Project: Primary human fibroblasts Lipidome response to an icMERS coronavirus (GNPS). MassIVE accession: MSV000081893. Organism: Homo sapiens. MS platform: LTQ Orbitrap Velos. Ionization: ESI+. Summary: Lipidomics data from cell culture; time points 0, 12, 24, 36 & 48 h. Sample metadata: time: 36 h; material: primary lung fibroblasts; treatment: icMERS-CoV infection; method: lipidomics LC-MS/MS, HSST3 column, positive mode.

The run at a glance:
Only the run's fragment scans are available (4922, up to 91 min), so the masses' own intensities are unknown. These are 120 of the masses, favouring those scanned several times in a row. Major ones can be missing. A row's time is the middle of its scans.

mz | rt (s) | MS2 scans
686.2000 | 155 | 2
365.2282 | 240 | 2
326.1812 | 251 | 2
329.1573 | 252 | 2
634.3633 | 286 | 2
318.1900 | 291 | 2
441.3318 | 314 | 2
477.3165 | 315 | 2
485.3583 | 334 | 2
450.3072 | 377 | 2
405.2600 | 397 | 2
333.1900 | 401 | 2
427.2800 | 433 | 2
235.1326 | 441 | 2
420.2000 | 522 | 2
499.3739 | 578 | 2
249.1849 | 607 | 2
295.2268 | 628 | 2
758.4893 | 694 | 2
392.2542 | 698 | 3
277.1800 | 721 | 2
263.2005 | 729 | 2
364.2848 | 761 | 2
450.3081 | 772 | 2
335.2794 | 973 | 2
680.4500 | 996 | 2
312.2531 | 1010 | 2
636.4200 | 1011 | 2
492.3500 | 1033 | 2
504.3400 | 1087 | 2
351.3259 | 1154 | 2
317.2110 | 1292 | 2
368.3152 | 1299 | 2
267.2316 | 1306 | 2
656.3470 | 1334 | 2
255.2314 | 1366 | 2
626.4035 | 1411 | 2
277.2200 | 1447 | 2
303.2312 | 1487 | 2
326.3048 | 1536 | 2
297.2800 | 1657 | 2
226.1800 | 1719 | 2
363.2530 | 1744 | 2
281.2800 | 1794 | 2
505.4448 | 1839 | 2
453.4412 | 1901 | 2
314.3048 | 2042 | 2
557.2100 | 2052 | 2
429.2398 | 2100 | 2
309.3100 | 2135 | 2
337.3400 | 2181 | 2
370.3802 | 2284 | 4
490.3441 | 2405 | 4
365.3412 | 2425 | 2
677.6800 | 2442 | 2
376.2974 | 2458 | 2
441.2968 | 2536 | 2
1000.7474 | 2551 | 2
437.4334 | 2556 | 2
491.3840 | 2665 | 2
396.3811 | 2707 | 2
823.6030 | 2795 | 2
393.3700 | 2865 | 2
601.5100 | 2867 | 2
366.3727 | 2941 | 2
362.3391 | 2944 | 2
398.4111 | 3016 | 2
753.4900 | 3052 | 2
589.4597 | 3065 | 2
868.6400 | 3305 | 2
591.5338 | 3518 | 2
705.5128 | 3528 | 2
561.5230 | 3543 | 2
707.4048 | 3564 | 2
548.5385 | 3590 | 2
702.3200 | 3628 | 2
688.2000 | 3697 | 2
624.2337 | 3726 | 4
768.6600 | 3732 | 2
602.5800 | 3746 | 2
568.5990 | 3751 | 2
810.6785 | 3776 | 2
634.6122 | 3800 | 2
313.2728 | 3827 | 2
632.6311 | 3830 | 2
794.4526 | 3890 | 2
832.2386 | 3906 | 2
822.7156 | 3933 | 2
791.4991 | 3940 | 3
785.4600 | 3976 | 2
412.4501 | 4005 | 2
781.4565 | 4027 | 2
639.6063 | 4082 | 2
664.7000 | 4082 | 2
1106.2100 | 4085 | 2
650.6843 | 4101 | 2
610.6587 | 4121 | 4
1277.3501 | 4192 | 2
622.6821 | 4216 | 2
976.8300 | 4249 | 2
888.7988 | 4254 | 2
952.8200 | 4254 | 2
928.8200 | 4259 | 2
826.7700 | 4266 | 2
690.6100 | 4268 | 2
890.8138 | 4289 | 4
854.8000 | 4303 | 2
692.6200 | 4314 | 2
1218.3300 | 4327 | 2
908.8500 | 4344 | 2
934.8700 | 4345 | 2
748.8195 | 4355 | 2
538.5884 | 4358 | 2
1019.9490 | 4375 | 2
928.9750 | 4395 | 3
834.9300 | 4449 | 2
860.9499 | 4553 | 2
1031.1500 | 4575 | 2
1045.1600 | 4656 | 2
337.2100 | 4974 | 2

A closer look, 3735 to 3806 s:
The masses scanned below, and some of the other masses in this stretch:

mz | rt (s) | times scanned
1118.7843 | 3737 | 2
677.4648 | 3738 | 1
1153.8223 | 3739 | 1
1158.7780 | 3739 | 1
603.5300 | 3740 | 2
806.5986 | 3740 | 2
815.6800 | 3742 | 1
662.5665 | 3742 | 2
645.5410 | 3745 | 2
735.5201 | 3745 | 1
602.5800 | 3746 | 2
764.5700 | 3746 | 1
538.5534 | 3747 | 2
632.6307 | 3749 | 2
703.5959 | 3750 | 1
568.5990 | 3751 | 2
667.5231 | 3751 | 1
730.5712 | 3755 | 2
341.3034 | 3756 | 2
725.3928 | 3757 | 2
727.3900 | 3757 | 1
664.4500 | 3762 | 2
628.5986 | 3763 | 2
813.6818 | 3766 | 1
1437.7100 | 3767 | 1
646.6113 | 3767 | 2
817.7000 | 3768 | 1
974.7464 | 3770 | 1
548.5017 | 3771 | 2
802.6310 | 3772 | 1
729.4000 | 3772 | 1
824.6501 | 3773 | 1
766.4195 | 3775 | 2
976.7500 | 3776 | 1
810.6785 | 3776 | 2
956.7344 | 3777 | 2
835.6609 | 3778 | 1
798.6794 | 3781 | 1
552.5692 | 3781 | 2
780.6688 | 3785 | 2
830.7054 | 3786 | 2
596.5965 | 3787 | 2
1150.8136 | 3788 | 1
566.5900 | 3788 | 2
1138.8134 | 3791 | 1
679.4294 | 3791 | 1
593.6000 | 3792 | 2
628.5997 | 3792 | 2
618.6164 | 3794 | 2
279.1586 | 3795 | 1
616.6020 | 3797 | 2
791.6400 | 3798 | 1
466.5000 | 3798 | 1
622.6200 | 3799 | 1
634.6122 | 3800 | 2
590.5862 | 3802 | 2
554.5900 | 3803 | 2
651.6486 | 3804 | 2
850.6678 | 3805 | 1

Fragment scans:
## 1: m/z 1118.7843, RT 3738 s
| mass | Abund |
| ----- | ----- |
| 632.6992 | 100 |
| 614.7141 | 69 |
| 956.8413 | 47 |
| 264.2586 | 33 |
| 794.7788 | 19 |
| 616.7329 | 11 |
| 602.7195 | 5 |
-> Composition C60H112NO17+; not identified further. This scan alone may not settle the call. Some main peaks are unassigned, so the spectrum may be mixed.

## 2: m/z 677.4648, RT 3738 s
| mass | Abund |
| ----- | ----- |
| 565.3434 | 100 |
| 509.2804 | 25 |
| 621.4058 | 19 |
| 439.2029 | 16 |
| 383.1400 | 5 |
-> Tentative composition C43H66O4P+. (p = 0.52).
Assigned peaks: 621.4058 = C39H58O4P+ (C4H8 lost); 565.3434 = C35H50O4P+; 509.2804 = C31H42O4P+; 439.2029 = C26H32O4P+; 383.1400 = C22H24O4P+

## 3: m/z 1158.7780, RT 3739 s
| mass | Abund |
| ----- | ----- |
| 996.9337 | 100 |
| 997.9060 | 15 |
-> Tentative composition C60H113NNaO18+. This scan alone may not settle the call.

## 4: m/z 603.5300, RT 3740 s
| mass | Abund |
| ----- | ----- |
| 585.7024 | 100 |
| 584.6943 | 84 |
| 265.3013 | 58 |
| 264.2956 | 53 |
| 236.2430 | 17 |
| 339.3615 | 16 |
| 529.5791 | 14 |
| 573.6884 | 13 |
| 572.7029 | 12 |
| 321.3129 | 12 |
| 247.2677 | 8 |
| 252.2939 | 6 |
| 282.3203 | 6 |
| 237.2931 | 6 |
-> Tentative composition C39H71O4+. This scan alone may not settle the call. Some main peaks are unassigned, so the spectrum may be mixed.

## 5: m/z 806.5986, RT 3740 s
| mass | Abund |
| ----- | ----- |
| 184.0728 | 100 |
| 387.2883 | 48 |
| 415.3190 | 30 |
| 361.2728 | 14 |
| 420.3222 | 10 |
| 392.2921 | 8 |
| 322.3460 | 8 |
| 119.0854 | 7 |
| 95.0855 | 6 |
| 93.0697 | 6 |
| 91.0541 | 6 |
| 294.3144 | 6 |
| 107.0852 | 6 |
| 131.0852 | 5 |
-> Tentative composition C47H85NO7P+. (p = 0.69).
Assigned peaks: 415.3190 = C27H43O3+; 387.2883 = C25H39O3+; 361.2728 = C23H37O3+; 322.3460 = C22H44N+; 294.3144 = C20H40N+; 184.0728 = C5H15NO4P+; 131.0852 = C10H11+; 119.0854 = C9H11+; 107.0852 = C8H11+; 95.0855 = C7H11+; 93.0697 = C7H9+; 91.0541 = C7H7+

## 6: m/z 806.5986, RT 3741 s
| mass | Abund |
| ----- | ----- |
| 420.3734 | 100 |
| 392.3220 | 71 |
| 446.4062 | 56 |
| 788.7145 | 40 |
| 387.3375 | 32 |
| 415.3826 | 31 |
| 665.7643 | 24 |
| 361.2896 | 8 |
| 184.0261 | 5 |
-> Tentative composition C47H85NO7P+. This scan alone may not settle the call. (p = 0.59).
Assigned peaks: 361.2896 = C27H37+

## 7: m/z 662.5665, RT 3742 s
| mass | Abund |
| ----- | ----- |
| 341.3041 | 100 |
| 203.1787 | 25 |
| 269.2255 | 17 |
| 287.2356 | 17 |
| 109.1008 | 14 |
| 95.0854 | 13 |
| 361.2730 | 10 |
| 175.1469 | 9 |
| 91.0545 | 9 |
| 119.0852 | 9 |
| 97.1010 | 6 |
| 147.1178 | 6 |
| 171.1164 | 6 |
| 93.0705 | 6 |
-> Tentative: DG 18:0_20:4 (C41H72O5, [M+NH4]+). (diacylglycerol).
Assigned peaks: 361.2730 = C23H37O3+; 341.3041 = C21H41O3+; 287.2356 = C20H31O+; 269.2255 = C20H29+; 203.1787 = C15H23+; 175.1469 = C13H19+; 171.1164 = C13H15+; 147.1178 = C11H15+; 119.0852 = C9H11+; 109.1008 = C8H13+; 97.1010 = C7H13+; 95.0854 = C7H11+; 93.0705 = C7H9+; 91.0545 = C7H7+

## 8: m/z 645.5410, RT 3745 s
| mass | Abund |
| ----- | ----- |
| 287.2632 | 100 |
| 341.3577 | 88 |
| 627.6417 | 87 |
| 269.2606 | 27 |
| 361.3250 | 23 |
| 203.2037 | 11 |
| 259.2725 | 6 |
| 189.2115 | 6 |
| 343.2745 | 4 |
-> Elutes with scan 7, and together they fit one molecule, C41H72O5, as [M+NH4]+ there and [M+H]+ here. So this ion is probably C41H73O5+.

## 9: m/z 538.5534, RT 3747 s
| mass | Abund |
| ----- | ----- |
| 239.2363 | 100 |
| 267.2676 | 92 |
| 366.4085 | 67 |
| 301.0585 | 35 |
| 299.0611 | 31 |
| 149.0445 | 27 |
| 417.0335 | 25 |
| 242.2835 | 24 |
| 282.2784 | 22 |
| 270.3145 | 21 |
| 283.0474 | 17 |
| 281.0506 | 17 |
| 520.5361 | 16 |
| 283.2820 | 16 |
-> Formula: undetermined. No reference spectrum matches.

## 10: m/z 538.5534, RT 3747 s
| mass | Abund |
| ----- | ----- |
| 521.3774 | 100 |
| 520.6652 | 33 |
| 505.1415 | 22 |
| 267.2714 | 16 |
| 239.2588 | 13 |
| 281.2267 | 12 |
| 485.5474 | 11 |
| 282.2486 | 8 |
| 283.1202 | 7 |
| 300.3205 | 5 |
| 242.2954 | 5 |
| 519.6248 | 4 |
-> Tentative composition C35H72NO2+. This scan alone may not settle the call.

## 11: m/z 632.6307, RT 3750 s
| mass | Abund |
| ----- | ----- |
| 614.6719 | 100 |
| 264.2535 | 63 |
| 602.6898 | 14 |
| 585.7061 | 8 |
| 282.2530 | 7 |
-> Composition C42H82NO2+; not identified further. This scan alone may not settle the call. Some main peaks are unassigned, so the spectrum may be mixed.

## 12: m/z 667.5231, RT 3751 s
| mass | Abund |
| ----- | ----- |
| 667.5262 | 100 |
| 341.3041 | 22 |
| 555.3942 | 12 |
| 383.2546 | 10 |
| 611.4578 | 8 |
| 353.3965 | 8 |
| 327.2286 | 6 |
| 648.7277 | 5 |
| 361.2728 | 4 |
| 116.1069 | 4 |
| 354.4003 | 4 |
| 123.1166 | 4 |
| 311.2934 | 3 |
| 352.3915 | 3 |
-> C41H72NaO5+; most likely C41H72O5 as [M+Na]+. No structure assigned. (p = 0.97). Class: Glycerolipids.
Assigned peaks: 667.5262 = C41H72NaO5+ precursor; 383.2546 = C23H36NaO3+; 341.3041 = C21H41O3+; 311.2934 = C20H39O2+; 123.1166 = C9H15+

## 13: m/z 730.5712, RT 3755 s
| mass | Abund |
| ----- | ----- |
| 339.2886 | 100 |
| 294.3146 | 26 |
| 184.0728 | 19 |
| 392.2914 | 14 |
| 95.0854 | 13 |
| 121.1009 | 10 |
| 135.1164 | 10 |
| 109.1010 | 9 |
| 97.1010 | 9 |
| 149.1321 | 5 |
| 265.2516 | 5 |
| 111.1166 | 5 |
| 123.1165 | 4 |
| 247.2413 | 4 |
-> Composition C41H81NO7P+; not identified further. (p = 0.94). Class: Glycerophospholipids. This scan alone may not settle the call.
Assigned peaks: 339.2886 = C21H39O3+; 294.3146 = C20H40N+; 265.2516 = C18H33O+; 247.2413 = C18H31+; 184.0728 = C5H15NO4P+; 149.1321 = C11H17+; 135.1164 = C10H15+; 123.1165 = C9H15+; 121.1009 = C9H13+; 111.1166 = C8H15+; 109.1010 = C8H13+; 97.1010 = C7H13+; 95.0854 = C7H11+

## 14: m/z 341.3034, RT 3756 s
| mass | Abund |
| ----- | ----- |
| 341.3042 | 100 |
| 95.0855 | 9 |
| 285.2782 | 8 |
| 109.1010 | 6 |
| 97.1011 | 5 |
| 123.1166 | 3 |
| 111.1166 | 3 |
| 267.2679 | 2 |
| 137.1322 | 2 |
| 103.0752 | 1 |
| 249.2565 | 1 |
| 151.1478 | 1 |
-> Tentative composition C21H41O3+. May be an in-source fragment. (p = 0.80).
Assigned peaks: 341.3042 = C21H41O3+ precursor; 285.2782 = C18H37O2+ (C3H4O lost); 267.2679 = C18H35O+ (C3H6O2 lost); 249.2565 = C18H33+ (C3H8O3 lost); 151.1478 = C11H19+; 137.1322 = C10H17+; 123.1166 = C9H15+; 111.1166 = C8H15+; 109.1010 = C8H13+; 103.0752 = C5H11O2+; 97.1011 = C7H13+; 95.0855 = C7H11+

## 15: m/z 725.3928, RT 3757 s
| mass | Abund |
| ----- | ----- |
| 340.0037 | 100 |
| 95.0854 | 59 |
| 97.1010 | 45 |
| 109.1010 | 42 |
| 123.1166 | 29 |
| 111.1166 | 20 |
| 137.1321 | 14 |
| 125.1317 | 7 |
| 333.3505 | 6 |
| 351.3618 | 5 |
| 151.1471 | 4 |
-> Low-mass fragments fit 137.1321 C10H17+, 125.1317 C9H17+, 123.1166 C9H15+, 111.1166 C8H15+, 109.1010 C8H13+, 97.1010 C7H13+, 95.0854 C7H11+. Formula: undetermined. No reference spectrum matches.

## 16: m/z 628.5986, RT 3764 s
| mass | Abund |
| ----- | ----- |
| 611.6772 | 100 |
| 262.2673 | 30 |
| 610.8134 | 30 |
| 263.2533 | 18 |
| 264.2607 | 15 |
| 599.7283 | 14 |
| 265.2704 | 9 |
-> Composition C42H78NO2+; not identified further. This scan alone may not settle the call. Some main peaks are unassigned, so the spectrum may be mixed.

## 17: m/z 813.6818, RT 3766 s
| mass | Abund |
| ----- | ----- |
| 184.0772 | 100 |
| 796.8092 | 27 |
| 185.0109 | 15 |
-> Probably SM 42:2;O2, C47H93N2O6P, as [M+H]+. (p = 0.89).
Assigned peaks: 185.0109 = C6H6N2O3P+

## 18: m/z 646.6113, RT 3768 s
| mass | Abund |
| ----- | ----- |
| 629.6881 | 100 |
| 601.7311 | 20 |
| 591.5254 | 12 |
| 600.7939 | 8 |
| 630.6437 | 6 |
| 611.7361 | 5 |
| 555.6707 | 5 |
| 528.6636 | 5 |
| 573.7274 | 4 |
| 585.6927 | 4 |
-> Tentative composition C42H80NO3+. This scan alone may not settle the call. Some main peaks are unassigned, so the spectrum may be mixed.

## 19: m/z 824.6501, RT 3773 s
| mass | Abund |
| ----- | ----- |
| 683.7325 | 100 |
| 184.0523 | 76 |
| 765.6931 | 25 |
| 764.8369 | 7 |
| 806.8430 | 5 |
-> Tentative composition C48H91NO7P+. This scan alone may not settle the call. Some main peaks are unassigned, so the spectrum may be mixed.

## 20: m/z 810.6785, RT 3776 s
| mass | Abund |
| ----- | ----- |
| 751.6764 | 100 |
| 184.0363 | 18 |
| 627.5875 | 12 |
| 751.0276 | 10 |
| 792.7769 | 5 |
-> Tentative composition C48H92NO8+. (p = 0.62).
Assigned peaks: 751.6764 = C47H91O6+ (CHNO2 lost); 627.5875 = C39H79O5+

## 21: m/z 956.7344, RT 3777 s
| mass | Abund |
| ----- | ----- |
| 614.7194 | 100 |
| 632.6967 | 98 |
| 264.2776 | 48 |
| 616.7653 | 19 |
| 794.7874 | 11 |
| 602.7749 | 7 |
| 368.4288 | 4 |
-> Composition C54H102NO12+; not identified further. This scan alone may not settle the call.

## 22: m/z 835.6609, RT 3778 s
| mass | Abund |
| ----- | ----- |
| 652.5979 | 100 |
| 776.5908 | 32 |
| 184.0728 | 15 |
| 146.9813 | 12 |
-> C47H93N2NaO6P+; most likely C47H93N2O6P as [M+Na]+. No structure assigned. (p = 0.81). Class: Sphingolipids. This scan alone may not settle the call.
Assigned peaks: 776.5908 = C44H84NNaO6P+ (C3H9N lost); 146.9813 = C2H5NaO4P+

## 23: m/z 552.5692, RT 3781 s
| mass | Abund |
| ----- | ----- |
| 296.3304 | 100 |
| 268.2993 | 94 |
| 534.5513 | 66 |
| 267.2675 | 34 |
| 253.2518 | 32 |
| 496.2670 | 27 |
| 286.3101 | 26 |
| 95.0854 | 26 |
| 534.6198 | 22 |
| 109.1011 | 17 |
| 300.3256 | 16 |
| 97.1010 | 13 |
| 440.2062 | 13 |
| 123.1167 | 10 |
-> C36H74NO2+; most likely C36H73NO2 as [M+H]+. No structure assigned. (p = 0.74).
Ranked candidates for C36H73NO2 [M+H]+: 6% N-(1-hydroxyoctadecan-2-yl)octadecanamide, CCCCCCCCCCCCCCCCCC(=O)NC(CO)CCCCCCCCCCCCCCCC; 5% N-hydroxy-N-octadecyloctadecanamide, CCCCCCCCCCCCCCCCCCN(O)C(=O)CCCCCCCCCCCCCCCCC; 89% not listed
Assigned peaks: 300.3256 = C19H42NO+; 296.3304 = C20H42N+; 286.3101 = C18H40NO+; 268.2993 = C18H38N+; 267.2675 = C18H35O+; 253.2518 = C17H33O+; 123.1167 = C9H15+; 109.1011 = C8H13+; 97.1010 = C7H13+; 95.0854 = C7H11+

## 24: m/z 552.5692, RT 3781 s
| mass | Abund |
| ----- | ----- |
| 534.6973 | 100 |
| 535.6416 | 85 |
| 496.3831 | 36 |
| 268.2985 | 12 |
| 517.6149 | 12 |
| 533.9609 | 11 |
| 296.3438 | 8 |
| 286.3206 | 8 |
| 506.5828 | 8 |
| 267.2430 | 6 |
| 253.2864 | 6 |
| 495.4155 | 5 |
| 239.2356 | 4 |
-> Tentative composition C36H74NO2+. This scan alone may not settle the call.

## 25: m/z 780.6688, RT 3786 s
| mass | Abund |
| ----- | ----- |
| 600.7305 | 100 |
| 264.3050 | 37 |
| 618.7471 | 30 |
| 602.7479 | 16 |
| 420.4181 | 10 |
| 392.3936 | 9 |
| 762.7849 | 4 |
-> Composition C47H90NO7+; not identified further. This scan alone may not settle the call. Some main peaks are unassigned, so the spectrum may be mixed.

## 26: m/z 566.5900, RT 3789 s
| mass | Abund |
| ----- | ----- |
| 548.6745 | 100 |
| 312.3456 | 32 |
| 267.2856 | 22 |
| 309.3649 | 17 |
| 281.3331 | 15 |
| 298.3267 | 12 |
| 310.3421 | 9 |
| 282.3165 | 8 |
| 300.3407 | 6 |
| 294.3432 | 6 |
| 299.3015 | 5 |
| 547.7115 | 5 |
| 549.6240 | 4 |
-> Composition C37H76NO2+; not identified further. This scan alone may not settle the call. Some main peaks are unassigned, so the spectrum may be mixed.

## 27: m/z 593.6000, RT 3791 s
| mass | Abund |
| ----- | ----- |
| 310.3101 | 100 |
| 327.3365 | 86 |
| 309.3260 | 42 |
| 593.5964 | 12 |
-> [M+H]+ of C38H76N2O2; a weak lead is CCCCCCCCCCCCCCCCCC(=O)NCCNC(=O)CCCCCCCCCCCCCCCCC or something close to it. (p = 0.52). Class: Fatty Acyls.
Ranked candidates for C38H76N2O2 [M+H]+: 44% CCCCCCCCCCCCCCCCCC(=O)NCCNC(=O)CCCCCCCCCCCCCCCCC; 56% not listed
Assigned peaks: 593.5964 = C38H77N2O2+ precursor; 327.3365 = C20H43N2O+; 310.3101 = C20H40NO+; 309.3260 = C20H41N2+

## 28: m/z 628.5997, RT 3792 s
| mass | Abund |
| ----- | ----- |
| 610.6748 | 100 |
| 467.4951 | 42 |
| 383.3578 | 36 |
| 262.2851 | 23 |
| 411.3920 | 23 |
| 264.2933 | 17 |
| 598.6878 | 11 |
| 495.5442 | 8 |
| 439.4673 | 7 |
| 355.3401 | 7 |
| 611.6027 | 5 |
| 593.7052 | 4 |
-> Composition C42H78NO2+; not identified further. This scan alone may not settle the call. Some main peaks are unassigned, so the spectrum may be mixed.

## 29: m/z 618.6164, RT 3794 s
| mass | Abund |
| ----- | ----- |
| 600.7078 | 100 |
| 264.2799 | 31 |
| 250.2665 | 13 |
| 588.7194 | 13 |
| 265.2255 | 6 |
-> Composition C41H80NO2+; not identified further. This scan alone may not settle the call. Some main peaks are unassigned, so the spectrum may be mixed.

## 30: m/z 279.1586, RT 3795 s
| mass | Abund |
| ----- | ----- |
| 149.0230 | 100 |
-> C16H23O4+; most likely C16H22O4 as [M+H]+. No structure assigned. (p = 0.83). Class: Benzene and substituted derivatives. This scan alone may not settle the call.
Assigned peaks: 149.0230 = C8H5O3+

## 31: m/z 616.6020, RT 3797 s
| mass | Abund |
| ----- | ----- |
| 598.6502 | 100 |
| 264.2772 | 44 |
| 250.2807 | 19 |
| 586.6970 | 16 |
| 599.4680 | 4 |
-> Composition C41H78NO2+; not identified further. This scan alone may not settle the call. Some main peaks are unassigned, so the spectrum may be mixed.

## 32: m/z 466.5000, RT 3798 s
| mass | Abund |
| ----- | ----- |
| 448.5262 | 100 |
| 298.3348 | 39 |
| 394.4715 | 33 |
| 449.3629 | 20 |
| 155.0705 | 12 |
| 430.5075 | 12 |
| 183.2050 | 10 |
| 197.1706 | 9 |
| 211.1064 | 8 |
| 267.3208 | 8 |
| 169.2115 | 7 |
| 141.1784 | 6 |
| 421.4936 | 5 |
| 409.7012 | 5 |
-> Tentative composition C31H64NO+. This scan alone may not settle the call.

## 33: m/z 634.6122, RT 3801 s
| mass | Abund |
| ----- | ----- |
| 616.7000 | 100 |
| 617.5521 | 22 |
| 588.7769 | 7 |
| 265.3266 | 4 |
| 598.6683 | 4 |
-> Composition C41H80NO3+; not identified further. This scan alone may not settle the call. Some main peaks are unassigned, so the spectrum may be mixed.

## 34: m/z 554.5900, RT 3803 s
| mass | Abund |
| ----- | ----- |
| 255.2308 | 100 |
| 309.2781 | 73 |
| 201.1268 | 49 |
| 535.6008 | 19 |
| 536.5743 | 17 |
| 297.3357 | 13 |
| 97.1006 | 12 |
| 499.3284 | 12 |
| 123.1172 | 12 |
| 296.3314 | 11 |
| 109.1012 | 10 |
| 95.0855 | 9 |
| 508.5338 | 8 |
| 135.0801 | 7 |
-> Low-mass fragments fit 123.1172 C9H15+, 109.1012 C8H13+, 97.1006 C7H13+, 95.0855 C7H11+. Formula: undetermined. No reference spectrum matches.

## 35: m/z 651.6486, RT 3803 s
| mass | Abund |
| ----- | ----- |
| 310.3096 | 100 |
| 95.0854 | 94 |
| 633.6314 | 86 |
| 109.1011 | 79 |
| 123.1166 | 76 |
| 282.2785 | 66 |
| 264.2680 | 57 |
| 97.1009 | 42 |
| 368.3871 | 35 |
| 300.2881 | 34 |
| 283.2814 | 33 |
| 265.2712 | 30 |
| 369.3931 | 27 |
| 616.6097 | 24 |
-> Losses from the precursor: H2O + NH3 to 616.6097. Low-mass fragments fit 123.1166 C9H15+, 109.1011 C8H13+, 97.1009 C7H13+, 95.0854 C7H11+. Formula: undetermined. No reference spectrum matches.

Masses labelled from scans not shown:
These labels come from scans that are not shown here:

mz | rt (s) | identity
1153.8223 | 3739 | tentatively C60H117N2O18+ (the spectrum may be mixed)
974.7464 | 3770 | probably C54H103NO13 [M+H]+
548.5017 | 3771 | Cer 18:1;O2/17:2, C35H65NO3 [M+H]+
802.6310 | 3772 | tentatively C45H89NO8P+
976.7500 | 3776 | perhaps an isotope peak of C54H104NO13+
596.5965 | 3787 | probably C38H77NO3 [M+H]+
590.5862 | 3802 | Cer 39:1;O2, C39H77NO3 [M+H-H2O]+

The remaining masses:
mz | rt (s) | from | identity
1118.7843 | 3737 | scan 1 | probably C60H112NO17+ (the spectrum may be mixed)
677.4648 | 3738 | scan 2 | tentatively C43H66O4P+
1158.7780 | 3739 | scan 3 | tentatively C60H113NNaO18+
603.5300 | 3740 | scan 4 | tentatively C39H71O4+ (the spectrum may be mixed)
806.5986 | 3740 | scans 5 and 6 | tentatively C47H85NO7P+
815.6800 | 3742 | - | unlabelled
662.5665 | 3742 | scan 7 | tentatively DG 18:0_20:4 or an isomer, C41H72O5 [M+NH4]+
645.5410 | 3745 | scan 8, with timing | probably [M+H]+ of the molecule that gives 662.5665 (tentatively DG 18:0_20:4 or an isomer)
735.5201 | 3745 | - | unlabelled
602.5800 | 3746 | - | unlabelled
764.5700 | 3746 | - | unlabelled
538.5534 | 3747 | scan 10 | tentatively C35H72NO2+
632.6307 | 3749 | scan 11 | probably C42H82NO2+ (the spectrum may be mixed)
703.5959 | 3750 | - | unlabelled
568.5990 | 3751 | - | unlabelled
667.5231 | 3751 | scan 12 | probably C41H72O5 [M+Na]+
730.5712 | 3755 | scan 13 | probably C41H81NO7P+
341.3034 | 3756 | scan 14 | tentatively C21H41O3+
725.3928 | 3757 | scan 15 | unlabelled
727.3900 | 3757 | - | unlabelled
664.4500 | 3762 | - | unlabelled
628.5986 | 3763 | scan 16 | probably C42H78NO2+ (the spectrum may be mixed)
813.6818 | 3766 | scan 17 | likely SM 42:2;O2, C47H93N2O6P [M+H]+
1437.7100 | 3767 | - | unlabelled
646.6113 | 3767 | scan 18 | tentatively C42H80NO3+ (the spectrum may be mixed)
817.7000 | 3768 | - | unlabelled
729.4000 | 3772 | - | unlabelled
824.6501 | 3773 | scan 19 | tentatively C48H91NO7P+ (the spectrum may be mixed)
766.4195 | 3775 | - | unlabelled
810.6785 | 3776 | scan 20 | tentatively C48H92NO8+
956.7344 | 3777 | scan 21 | probably C54H102NO12+
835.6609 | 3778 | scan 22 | probably C47H93N2O6P [M+Na]+
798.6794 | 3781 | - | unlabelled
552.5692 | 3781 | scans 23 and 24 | probably C36H73NO2 [M+H]+
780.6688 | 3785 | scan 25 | probably C47H90NO7+ (the spectrum may be mixed)
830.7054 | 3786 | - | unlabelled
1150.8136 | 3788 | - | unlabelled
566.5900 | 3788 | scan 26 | probably C37H76NO2+ (the spectrum may be mixed)
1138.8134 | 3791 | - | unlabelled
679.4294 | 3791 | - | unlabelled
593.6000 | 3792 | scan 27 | tentatively CCCCCCCCCCCCCCCCCC(=O)NCCNC(=O)CCCCCCCCCCCCCCCCC or an isomer, C38H76N2O2 [M+H]+, usually a lab contaminant
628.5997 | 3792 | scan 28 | probably C42H78NO2+ (the spectrum may be mixed)
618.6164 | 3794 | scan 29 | probably C41H80NO2+ (the spectrum may be mixed)
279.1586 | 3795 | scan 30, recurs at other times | probably C16H22O4 [M+H]+ (perhaps background, or a peak's tail)
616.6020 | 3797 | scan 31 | probably C41H78NO2+ (the spectrum may be mixed)
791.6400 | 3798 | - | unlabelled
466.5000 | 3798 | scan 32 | tentatively C31H64NO+
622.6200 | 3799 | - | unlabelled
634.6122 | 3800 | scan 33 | probably C41H80NO3+ (the spectrum may be mixed)
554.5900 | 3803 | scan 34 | unlabelled
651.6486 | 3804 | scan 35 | unlabelled
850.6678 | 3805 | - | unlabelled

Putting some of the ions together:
- At 3742 s, 2 masses probably come from one molecule, tentatively DG 18:0_20:4 or an isomer (C41H72O5): 662.5665 [M+NH4]+ and 645.5410 [M+H]+.